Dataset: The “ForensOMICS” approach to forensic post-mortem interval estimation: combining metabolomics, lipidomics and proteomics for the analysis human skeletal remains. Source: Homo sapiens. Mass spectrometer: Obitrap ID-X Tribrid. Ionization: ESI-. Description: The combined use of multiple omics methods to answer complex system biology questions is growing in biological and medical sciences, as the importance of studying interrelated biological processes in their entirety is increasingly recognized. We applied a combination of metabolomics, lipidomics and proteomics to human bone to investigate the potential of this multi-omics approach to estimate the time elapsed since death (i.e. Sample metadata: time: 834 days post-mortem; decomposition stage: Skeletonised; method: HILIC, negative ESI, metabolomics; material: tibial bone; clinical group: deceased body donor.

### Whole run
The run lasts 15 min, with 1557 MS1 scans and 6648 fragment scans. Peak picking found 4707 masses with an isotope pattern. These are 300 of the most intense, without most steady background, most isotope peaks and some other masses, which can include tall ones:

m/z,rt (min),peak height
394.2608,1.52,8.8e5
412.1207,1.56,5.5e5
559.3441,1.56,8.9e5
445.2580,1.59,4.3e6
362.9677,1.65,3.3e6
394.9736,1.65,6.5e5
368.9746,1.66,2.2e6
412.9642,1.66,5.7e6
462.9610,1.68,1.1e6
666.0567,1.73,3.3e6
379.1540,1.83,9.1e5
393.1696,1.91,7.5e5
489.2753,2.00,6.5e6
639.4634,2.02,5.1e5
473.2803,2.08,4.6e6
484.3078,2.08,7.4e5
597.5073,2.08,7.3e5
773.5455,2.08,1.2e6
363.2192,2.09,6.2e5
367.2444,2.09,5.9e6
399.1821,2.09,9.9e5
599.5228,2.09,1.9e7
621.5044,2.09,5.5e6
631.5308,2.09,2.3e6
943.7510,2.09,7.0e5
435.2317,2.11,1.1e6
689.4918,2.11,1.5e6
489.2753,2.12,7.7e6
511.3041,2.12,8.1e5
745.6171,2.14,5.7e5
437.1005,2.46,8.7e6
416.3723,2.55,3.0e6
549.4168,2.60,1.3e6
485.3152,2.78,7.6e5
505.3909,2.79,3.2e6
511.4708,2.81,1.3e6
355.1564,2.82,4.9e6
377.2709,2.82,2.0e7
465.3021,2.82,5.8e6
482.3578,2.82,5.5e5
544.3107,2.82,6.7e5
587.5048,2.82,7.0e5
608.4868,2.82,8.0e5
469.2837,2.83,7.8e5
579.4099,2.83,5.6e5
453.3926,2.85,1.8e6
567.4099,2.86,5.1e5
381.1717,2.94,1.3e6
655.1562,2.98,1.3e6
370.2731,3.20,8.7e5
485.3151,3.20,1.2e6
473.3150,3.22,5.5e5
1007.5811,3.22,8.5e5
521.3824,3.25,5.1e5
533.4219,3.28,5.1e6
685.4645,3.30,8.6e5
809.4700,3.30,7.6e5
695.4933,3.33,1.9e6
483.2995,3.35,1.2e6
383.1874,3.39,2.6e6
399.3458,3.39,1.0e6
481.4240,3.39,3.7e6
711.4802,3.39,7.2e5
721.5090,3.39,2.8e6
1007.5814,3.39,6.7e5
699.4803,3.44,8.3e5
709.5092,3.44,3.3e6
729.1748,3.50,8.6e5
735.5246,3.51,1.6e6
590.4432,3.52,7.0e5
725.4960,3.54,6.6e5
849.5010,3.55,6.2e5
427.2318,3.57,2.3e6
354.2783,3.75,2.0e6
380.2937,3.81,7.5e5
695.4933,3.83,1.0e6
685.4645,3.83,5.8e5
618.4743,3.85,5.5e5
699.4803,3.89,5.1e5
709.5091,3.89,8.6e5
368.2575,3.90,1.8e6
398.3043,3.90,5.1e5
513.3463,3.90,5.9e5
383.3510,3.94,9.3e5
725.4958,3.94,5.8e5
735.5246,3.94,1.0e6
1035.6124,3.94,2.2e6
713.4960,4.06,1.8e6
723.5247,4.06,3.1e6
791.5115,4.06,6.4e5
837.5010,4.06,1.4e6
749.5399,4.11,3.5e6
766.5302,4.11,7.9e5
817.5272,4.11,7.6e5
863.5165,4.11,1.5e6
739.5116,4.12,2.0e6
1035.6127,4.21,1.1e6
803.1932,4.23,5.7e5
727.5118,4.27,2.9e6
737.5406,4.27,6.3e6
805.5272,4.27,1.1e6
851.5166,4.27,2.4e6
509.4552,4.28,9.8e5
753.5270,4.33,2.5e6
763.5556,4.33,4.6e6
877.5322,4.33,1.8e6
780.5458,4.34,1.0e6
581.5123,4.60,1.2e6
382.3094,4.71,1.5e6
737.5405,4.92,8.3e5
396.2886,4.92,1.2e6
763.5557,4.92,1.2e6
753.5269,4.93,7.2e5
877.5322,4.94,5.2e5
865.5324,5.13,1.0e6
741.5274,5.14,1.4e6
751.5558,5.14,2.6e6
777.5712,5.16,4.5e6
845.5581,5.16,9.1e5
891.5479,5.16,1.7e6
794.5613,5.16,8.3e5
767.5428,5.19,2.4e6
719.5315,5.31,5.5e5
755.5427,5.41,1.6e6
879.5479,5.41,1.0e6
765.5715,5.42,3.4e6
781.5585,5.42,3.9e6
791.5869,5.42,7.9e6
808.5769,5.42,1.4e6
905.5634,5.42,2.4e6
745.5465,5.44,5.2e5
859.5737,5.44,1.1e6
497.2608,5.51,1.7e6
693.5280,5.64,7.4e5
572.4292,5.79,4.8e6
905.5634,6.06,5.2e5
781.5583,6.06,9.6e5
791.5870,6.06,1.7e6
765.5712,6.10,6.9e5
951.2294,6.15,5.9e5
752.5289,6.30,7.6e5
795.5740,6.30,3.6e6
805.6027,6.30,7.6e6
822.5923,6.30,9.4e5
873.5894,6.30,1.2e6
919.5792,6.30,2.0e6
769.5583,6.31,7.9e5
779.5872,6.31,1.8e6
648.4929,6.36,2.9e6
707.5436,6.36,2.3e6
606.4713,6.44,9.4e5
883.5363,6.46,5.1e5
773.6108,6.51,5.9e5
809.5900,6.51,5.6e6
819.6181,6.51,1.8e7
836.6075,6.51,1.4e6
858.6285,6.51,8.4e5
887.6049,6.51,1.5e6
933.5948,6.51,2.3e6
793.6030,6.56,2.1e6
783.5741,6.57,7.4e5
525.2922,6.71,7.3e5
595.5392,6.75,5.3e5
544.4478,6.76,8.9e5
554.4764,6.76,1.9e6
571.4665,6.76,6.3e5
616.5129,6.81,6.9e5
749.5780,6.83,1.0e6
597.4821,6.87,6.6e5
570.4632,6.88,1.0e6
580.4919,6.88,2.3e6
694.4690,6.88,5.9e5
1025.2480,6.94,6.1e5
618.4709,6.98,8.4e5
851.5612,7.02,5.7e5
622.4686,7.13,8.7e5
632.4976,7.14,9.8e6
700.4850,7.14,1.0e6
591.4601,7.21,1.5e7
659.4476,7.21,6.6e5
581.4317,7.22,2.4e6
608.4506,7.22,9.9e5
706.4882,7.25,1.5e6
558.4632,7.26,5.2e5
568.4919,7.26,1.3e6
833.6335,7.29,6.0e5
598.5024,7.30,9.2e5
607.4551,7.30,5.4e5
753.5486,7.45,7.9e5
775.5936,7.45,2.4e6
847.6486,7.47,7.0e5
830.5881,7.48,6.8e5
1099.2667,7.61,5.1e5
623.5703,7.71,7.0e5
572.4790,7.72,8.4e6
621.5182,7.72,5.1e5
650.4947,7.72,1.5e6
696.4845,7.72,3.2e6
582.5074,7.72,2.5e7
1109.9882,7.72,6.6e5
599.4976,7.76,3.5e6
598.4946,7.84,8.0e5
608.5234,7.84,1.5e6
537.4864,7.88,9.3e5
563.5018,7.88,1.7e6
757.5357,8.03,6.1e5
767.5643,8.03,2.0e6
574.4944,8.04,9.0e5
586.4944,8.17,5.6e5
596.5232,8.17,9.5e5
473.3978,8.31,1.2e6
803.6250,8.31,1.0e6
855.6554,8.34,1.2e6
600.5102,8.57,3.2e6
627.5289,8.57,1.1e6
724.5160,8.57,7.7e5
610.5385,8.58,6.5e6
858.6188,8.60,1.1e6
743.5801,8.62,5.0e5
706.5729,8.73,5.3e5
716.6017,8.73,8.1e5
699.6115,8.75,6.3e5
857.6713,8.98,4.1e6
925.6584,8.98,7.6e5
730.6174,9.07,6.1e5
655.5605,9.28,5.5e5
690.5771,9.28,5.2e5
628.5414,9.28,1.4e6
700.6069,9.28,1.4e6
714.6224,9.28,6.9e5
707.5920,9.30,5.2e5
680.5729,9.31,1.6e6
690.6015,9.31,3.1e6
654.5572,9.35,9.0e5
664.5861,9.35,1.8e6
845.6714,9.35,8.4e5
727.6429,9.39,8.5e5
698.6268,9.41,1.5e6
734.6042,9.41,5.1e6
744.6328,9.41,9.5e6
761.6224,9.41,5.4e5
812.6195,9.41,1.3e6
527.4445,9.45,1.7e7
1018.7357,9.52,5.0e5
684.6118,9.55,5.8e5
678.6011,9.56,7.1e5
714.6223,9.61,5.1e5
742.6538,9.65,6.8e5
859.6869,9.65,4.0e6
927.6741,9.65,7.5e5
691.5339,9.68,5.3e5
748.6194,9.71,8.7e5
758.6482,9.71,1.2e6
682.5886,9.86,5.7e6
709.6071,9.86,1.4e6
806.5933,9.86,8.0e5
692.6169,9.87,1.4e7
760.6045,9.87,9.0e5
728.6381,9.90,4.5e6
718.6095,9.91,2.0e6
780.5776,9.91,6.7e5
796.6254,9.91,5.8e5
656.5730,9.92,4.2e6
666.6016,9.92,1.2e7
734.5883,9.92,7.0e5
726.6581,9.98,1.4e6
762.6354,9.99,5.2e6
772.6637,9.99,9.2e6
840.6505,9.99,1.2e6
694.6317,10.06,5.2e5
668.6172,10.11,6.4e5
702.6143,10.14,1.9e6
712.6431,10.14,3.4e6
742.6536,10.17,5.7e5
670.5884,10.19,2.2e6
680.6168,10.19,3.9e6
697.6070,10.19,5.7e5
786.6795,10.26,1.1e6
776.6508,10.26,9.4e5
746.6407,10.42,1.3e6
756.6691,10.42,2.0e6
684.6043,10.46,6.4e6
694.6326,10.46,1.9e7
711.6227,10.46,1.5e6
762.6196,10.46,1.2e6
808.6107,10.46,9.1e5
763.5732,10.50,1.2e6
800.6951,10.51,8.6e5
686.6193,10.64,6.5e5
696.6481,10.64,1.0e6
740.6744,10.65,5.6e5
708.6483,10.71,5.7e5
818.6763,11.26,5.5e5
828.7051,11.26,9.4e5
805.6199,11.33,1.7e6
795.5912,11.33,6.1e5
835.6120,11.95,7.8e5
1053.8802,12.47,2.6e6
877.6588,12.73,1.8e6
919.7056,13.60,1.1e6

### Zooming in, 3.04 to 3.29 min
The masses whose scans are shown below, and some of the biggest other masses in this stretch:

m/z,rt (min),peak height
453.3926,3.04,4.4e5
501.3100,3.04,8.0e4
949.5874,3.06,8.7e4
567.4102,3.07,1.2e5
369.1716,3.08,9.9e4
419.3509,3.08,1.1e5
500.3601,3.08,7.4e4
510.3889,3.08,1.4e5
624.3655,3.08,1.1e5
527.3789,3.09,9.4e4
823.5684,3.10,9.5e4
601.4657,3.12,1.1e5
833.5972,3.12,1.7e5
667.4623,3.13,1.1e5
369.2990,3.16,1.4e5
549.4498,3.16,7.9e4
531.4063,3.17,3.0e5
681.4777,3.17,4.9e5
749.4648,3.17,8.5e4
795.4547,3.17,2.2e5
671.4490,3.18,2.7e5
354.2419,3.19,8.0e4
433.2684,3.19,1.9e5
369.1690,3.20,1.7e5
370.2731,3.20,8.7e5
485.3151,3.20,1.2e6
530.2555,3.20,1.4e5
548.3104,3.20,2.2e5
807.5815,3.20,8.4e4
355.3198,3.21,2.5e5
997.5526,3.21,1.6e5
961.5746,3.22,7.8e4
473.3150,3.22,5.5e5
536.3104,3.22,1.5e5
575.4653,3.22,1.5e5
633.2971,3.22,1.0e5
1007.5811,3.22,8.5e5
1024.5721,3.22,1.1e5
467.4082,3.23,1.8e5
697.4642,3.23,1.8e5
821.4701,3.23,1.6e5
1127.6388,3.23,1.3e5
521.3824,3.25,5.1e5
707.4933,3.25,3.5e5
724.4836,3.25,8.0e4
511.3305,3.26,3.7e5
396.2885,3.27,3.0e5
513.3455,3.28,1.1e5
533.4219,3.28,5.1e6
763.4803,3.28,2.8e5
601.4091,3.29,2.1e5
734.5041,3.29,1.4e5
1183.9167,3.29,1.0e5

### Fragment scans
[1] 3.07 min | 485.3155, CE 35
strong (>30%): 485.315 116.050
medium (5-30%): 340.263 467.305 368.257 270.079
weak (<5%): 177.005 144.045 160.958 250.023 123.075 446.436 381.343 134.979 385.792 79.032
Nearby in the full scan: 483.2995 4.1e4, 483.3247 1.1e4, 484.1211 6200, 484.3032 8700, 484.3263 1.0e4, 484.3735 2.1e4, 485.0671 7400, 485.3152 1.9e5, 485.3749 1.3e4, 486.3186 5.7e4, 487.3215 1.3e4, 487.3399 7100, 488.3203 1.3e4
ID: Composition C32H41N2O2-; not identified further. Confidence 0.95. Likely class: Indoles and derivatives. A better scan would help confirm this.
Annotated peaks: m/z 485.315 C32H41N2O2- precursor; m/z 467.305 C32H39N2O- (loss of H2O); m/z 368.257 C24H34NO2- (loss of C8H7N); m/z 340.263 C23H34NO- (loss of C9H7NO); m/z 144.045 C9H6NO-; m/z 116.050 C8H6N-

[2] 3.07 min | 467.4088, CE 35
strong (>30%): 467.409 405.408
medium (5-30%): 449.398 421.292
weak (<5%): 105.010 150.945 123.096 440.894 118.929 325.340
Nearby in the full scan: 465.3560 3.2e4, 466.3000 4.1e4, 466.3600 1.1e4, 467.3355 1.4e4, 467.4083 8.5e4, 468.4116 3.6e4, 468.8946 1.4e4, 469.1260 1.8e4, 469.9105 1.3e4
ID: C29H55O4-; most likely C29H56O4 as [M-H]-. No structure assigned. Confidence 0.92. Likely class: Fatty Acyls. A better scan would help confirm this.
Annotated peaks: m/z 467.409 C29H55O4- precursor; m/z 449.398 C29H53O3- (loss of H2O); m/z 405.408 C28H53O- (loss of CH2O3)

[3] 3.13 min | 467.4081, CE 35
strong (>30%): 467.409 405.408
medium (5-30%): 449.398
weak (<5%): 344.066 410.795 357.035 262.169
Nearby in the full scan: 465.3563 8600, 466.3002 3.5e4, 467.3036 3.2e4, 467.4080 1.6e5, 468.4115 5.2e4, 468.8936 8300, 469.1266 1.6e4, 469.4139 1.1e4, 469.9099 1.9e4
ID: C29H55O4-; most likely C29H56O4 as [M-H]-. No structure assigned. Confidence 0.91. Likely class: Fatty Acyls. A better scan would help confirm this.
Annotated peaks: m/z 467.409 C29H55O4- precursor; m/z 449.398 C29H53O3- (loss of H2O); m/z 405.408 C28H53O- (loss of CH2O3)
Structure candidates for C29H56O4 [M-H]-, most likely first: nonacosanedioic acid, O=C(O)CCCCCCCCCCCCCCCCCCCCCCCCCCCC(=O)O: 0.13; 2,2-bis(8-methylnonyl)nonanedioic acid, CC(C)CCCCCCCC(CCCCCCCC(C)C)(CCCCCCC(=O)O)C(=O)O: 0.04; something else: 0.83

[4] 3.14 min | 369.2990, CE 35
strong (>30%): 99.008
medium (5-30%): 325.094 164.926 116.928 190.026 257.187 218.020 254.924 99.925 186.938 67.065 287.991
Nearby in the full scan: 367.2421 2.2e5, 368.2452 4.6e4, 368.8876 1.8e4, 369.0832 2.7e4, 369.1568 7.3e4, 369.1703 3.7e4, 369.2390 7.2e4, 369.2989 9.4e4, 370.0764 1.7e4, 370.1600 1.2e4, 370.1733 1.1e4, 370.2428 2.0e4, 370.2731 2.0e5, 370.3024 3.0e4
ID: C22H41O4-; most likely C22H42O4 as [M-H]-. No structure assigned. Confidence 0.85. The spectrum may be mixed.
Annotated peaks: m/z 99.008 C4H3O3-
Structure candidates for C22H42O4 [M-H]-, most likely first: 4-octadecoxy-4-oxobutanoic acid, CCCCCCCCCCCCCCCCCCOC(=O)CCC(=O)O: 0.39; 4-(16-methylheptadecoxy)-4-oxobutanoic acid, CC(C)CCCCCCCCCCCCCCCOC(=O)CCC(=O)O: 0.16; something else: 0.45

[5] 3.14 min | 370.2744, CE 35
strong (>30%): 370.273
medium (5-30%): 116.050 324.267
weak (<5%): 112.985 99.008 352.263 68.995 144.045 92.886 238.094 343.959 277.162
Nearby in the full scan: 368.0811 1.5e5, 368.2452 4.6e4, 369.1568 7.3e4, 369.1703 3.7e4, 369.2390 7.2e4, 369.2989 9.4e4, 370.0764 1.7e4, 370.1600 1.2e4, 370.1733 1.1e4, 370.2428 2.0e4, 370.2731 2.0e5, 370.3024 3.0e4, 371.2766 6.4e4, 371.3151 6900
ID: Ion formula probably C24H36NO2-. Confidence 0.80.
Annotated peaks: m/z 370.273 C24H36NO2- precursor; m/z 352.263 C24H34NO- (loss of H2O); m/z 324.267 C23H34N- (loss of CH2O2); m/z 144.045 C9H6NO-; m/z 116.050 C8H6N-

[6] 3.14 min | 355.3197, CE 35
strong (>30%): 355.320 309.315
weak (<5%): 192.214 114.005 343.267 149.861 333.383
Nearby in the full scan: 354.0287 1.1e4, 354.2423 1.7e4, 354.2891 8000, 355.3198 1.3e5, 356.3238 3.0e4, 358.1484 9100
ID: Ion formula probably C22H43O3-. Confidence 0.73.
Annotated peaks: m/z 355.320 C22H43O3- precursor; m/z 309.315 C21H41O- (loss of CH2O2)

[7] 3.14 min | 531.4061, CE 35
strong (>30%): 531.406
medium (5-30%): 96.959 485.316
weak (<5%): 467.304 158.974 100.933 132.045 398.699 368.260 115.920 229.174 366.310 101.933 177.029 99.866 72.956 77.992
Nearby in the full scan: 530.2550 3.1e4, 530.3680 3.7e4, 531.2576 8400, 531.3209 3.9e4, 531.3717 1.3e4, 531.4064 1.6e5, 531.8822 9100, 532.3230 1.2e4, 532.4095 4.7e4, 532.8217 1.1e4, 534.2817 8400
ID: C30H59O5S-; most likely C30H60O5S as [M-H]-. No structure assigned.

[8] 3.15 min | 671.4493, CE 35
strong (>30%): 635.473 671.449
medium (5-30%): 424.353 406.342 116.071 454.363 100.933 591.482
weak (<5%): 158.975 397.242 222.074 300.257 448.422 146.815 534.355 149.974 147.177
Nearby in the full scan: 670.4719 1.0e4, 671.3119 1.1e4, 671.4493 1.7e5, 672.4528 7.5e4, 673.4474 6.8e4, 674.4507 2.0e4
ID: Composition C38H62F3O6-; not identified further. Another ion of the same compound would help confirm this.

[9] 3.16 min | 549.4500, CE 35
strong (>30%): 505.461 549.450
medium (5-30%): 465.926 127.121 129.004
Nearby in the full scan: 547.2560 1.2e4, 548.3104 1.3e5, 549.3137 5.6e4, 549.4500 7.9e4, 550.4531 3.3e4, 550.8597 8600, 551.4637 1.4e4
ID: Ion formula probably C34H61O5-. Confidence 0.68.
Annotated peaks: m/z 549.450 C34H61O5- precursor; m/z 505.461 C33H61O3- (loss of CO2)

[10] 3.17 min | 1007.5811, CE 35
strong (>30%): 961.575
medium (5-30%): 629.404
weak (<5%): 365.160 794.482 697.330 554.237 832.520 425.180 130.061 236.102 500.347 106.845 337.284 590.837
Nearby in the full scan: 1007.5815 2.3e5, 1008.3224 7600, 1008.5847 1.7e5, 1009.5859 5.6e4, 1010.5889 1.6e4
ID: Ion formula probably C57H79N6O10-. Confidence 0.69.
Annotated peaks: m/z 961.575 C56H77N6O8- (loss of CH2O2)

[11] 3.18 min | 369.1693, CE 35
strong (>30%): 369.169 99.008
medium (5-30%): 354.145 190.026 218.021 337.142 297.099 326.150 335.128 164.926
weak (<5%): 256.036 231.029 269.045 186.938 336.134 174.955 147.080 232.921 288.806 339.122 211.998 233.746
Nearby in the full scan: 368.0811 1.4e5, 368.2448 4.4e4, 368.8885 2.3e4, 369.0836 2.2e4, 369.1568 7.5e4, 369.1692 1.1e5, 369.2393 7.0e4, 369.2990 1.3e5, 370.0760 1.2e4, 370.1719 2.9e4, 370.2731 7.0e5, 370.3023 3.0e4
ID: C22H25O5-; most likely C22H26O5 as [M-H]-. No structure assigned. Confidence 0.85. The spectrum may be mixed.
Annotated peaks: m/z 369.169 C22H25O5- precursor; m/z 339.122 C20H19O5- (loss of C2H6); m/z 337.142 C21H21O4- (loss of CH4O); m/z 335.128 C21H19O4-; m/z 269.045 C15H9O5- (loss of C7H16); m/z 231.029 C12H7O5- (loss of C10H18); m/z 147.080 C10H11O-; m/z 99.008 C4H3O3-
Structure candidates for C22H26O5 [M-H]-, most likely first: 6-linalyl-2-O,3-dimethylflaviolin, C=CC(C)(CCC=C(C)C)c1c(O)cc2c(c1O)C(=O)C(C)=C(OC)C2=O: 0.11; COC1=C(CC2=C(C)CC(C)(C)CC2)C(=O)c2c(cc(O)c(C)c2O)C1=O: 0.09; 7-O-geranyl-2-O,3-dimethylflaviolin, COC1=C(C)C(=O)c2c(O)cc(OCC=C(C)CCC=C(C)C)cc2C1=O: 0.05; Furaquinocin C, COC1=C(C)C(=O)c2c(cc(O)c3c2OC(C)C3(C)CCC=C(C)C)C1=O: 0.04; something else: 0.71

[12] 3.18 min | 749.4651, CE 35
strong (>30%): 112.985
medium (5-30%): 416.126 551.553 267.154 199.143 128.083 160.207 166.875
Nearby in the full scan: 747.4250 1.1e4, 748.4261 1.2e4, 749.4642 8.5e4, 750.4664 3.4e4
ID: Ion formula probably C37H66N4NaO10-. Another ion of the same compound would help confirm this. Confidence 0.55.
Annotated peaks: m/z 128.083 C5H10N3O-; m/z 112.985 C2H2NaO4-

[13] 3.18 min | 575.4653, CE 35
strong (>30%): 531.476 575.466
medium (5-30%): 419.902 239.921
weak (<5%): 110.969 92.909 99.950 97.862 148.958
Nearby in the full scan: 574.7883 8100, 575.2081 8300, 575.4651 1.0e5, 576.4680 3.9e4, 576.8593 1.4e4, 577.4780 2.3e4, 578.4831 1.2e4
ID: Ion formula probably C36H63O5-. Confidence 0.55.
Annotated peaks: m/z 575.466 C36H63O5- precursor; m/z 531.476 C35H63O3- (loss of CO2)

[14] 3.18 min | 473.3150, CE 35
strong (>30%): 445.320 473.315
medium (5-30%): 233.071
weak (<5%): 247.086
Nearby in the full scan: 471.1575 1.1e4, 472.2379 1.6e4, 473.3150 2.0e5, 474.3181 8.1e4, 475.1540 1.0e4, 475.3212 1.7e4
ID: Losses from the precursor: CO to 445.320. Formula candidates: C31H41N2O2- 0.26.

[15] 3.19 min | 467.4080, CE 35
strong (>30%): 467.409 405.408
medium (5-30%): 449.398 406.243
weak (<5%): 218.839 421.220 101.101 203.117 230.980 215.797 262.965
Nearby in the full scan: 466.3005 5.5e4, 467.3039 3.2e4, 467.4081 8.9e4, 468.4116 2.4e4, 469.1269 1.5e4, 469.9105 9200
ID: C29H55O4-; most likely C29H56O4 as [M-H]-. No structure assigned. A better scan would help confirm this. Confidence 0.91.
Annotated peaks: m/z 467.409 C29H55O4- precursor; m/z 449.398 C29H53O3- (loss of H2O); m/z 405.408 C28H53O- (loss of CH2O3)
Structure candidates for C29H56O4 [M-H]-, most likely first: nonacosanedioic acid, O=C(O)CCCCCCCCCCCCCCCCCCCCCCCCCCCC(=O)O: 0.13; 2,2-bis(8-methylnonyl)nonanedioic acid, CC(C)CCCCCCCC(CCCCCCCC(C)C)(CCCCCCC(=O)O)C(=O)O: 0.04; something else: 0.83

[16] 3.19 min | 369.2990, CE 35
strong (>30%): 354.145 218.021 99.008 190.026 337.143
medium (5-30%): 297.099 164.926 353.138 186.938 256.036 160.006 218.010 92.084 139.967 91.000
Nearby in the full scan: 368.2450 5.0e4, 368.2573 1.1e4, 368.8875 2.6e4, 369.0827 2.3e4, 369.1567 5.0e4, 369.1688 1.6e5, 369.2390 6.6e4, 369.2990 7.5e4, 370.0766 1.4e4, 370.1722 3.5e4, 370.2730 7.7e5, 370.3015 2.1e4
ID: Ion formula probably C22H41O4-. A better scan would help confirm this. The spectrum may be mixed.

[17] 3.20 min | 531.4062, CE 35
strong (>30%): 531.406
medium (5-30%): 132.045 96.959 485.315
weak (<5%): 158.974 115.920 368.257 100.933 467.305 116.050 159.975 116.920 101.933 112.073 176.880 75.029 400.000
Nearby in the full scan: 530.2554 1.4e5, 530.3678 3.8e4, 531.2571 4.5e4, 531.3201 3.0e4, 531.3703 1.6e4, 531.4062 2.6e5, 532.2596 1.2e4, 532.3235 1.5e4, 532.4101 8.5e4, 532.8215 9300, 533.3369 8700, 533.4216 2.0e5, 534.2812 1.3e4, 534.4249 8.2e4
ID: C30H59O5S-; most likely C30H60O5S as [M-H]-. No structure assigned.

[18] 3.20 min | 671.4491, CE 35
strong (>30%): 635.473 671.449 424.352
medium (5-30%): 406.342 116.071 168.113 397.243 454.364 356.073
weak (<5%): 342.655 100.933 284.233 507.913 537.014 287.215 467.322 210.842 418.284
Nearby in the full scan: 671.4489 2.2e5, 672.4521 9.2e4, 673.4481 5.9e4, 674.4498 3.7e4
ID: Ion formula probably C38H62F3O6-. Another ion of the same compound would help confirm this.

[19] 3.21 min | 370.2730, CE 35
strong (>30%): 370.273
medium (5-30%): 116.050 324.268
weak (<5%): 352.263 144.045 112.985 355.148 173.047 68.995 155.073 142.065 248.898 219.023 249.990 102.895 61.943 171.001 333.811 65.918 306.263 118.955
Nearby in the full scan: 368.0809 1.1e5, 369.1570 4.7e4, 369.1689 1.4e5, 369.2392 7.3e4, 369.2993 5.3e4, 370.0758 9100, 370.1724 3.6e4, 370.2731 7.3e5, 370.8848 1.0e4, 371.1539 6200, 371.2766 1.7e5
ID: Ion formula probably C24H36NO2-. Confidence 0.80.
Annotated peaks: m/z 370.273 C24H36NO2- precursor; m/z 352.263 C24H34NO- (loss of H2O); m/z 324.268 C23H34N- (loss of CH2O2); m/z 144.045 C9H6NO-; m/z 142.065 C10H8N-; m/z 116.050 C8H6N-

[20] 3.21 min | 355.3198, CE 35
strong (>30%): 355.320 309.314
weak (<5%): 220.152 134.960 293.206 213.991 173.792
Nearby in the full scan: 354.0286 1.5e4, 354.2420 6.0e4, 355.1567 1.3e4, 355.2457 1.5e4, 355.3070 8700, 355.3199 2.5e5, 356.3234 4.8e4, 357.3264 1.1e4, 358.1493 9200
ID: Ion formula probably C22H43O3-. Confidence 0.88.
Annotated peaks: m/z 355.320 C22H43O3- precursor; m/z 309.314 C21H41O- (loss of CH2O2)

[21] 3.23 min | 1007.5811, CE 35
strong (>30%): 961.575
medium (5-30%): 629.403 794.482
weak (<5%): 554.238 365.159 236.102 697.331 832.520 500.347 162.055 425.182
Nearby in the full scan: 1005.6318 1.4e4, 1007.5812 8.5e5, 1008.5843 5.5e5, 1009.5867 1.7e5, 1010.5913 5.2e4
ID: Ion formula probably C57H79N6O10-. Confidence 0.69.
Annotated peaks: m/z 961.575 C56H77N6O8- (loss of CH2O2)

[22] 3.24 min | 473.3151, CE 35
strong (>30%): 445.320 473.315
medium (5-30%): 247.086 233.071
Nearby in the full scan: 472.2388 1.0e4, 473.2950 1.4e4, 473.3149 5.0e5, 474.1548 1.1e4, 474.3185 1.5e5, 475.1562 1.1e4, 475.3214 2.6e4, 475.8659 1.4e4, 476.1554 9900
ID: Losses from the precursor: CO to 445.320. Formula candidates: C31H41N2O2- 0.15.

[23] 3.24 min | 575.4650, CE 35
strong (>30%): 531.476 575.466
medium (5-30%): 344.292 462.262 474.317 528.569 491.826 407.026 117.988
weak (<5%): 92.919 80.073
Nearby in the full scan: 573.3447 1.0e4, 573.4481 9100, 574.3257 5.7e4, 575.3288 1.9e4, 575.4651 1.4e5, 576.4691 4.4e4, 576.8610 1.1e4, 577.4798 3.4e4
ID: Composition C36H63O5-; not identified further. A better scan would help confirm this. Confidence 0.93.
Annotated peaks: m/z 575.466 C36H63O5- precursor; m/z 531.476 C35H63O3- (loss of CO2)

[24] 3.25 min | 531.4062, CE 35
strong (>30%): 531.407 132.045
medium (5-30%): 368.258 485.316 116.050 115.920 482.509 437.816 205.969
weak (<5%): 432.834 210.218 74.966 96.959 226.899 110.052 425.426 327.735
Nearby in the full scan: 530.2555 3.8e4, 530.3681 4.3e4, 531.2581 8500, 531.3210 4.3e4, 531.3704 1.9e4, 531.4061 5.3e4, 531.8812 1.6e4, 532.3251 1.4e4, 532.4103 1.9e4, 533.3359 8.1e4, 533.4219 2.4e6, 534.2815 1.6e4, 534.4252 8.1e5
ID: Ion formula probably C30H59O5S-. A better scan would help confirm this. The spectrum may be mixed.

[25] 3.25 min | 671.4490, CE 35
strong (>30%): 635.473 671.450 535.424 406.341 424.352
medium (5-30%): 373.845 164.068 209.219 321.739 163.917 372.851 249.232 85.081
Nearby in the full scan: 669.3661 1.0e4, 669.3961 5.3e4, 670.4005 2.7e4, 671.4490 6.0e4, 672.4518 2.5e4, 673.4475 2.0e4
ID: Composition C38H62F3O6-; not identified further. Another ion of the same compound would help confirm this. Much of the strong signal is not assigned to this ion.

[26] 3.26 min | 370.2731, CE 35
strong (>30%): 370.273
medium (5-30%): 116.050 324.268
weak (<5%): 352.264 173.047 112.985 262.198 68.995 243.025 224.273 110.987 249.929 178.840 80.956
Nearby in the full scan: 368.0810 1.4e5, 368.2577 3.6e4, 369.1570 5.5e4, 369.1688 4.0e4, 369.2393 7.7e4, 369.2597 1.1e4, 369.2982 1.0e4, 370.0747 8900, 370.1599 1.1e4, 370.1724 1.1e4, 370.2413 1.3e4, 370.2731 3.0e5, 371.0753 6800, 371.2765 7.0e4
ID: Losses from the precursor: H2O to 352.264, CH2O2 to 324.268. Formula candidates: C24H36NO2- 0.89. Assuming C24H36NO2-: assigned product ions: 352.264 C24H34NO-, 324.268 C23H34N-, 116.050 C8H6N-.

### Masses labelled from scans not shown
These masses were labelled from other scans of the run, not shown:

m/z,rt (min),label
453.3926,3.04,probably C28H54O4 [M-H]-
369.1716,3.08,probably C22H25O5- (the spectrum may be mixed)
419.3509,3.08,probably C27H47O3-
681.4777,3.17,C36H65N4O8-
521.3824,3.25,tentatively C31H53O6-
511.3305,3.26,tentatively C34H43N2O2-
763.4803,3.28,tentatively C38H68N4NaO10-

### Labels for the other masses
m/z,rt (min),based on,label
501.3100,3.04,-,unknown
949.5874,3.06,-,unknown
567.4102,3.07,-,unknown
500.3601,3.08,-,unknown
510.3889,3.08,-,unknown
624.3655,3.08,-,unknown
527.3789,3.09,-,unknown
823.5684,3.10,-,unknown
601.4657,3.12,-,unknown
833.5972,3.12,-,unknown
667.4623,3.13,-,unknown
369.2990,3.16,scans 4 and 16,probably C22H42O4 [M-H]- (the spectrum may be mixed)
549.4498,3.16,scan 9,tentatively C34H61O5-
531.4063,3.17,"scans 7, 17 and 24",probably C30H60O5S [M-H]-
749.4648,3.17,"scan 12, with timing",probably [M+HCOO+HCOONa]- of the molecule that gives 681.4777 (C35H64N4O6)
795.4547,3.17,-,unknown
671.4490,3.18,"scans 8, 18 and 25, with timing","probably C38H62F3O6-, though it may just be [M+Cl]- of the molecule that gives 681.4777 (C35H64N4O6)"
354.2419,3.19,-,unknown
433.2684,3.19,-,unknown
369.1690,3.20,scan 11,probably C22H26O5 [M-H]- (the spectrum may be mixed)
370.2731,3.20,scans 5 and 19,tentatively C24H36NO2-
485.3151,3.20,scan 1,probably C32H41N2O2-
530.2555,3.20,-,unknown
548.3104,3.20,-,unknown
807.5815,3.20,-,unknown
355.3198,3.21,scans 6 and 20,tentatively C22H43O3-
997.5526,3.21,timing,probably [M+Cl]- of the molecule that gives 1007.5811 (tentatively C56H78N6O8)
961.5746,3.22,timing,probably [M-H]- of the molecule that gives 1007.5811 (tentatively C56H78N6O8)
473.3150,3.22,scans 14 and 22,unknown
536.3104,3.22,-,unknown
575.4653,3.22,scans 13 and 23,tentatively C36H63O5-
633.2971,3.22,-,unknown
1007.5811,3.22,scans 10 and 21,"tentatively C57H79N6O10-, which with 961.5746, 997.5526 and 1024.5721 fits [M+HCOO]- of C56H78N6O8"
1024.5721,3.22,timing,probably [M+NO3]- of the molecule that gives 1007.5811 (tentatively C56H78N6O8)
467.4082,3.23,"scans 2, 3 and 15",probably C29H56O4 [M-H]-
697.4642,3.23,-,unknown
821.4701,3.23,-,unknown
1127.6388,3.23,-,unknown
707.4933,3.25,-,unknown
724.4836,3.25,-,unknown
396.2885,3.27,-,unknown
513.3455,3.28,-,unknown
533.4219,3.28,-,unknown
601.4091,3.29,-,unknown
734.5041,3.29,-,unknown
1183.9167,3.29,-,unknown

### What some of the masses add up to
- At 3.17 min, 2 masses probably come from one molecule, C35H64N4O6: 681.4777 [M+HCOO]- and 749.4648 [M+HCOO+HCOONa]-.
- At 3.22 min, 4 masses probably come from one molecule, C56H78N6O8: 1007.5811 [M+HCOO]-, 961.5746 [M-H]-, 997.5526 [M+Cl]- and 1024.5721 [M+NO3]-.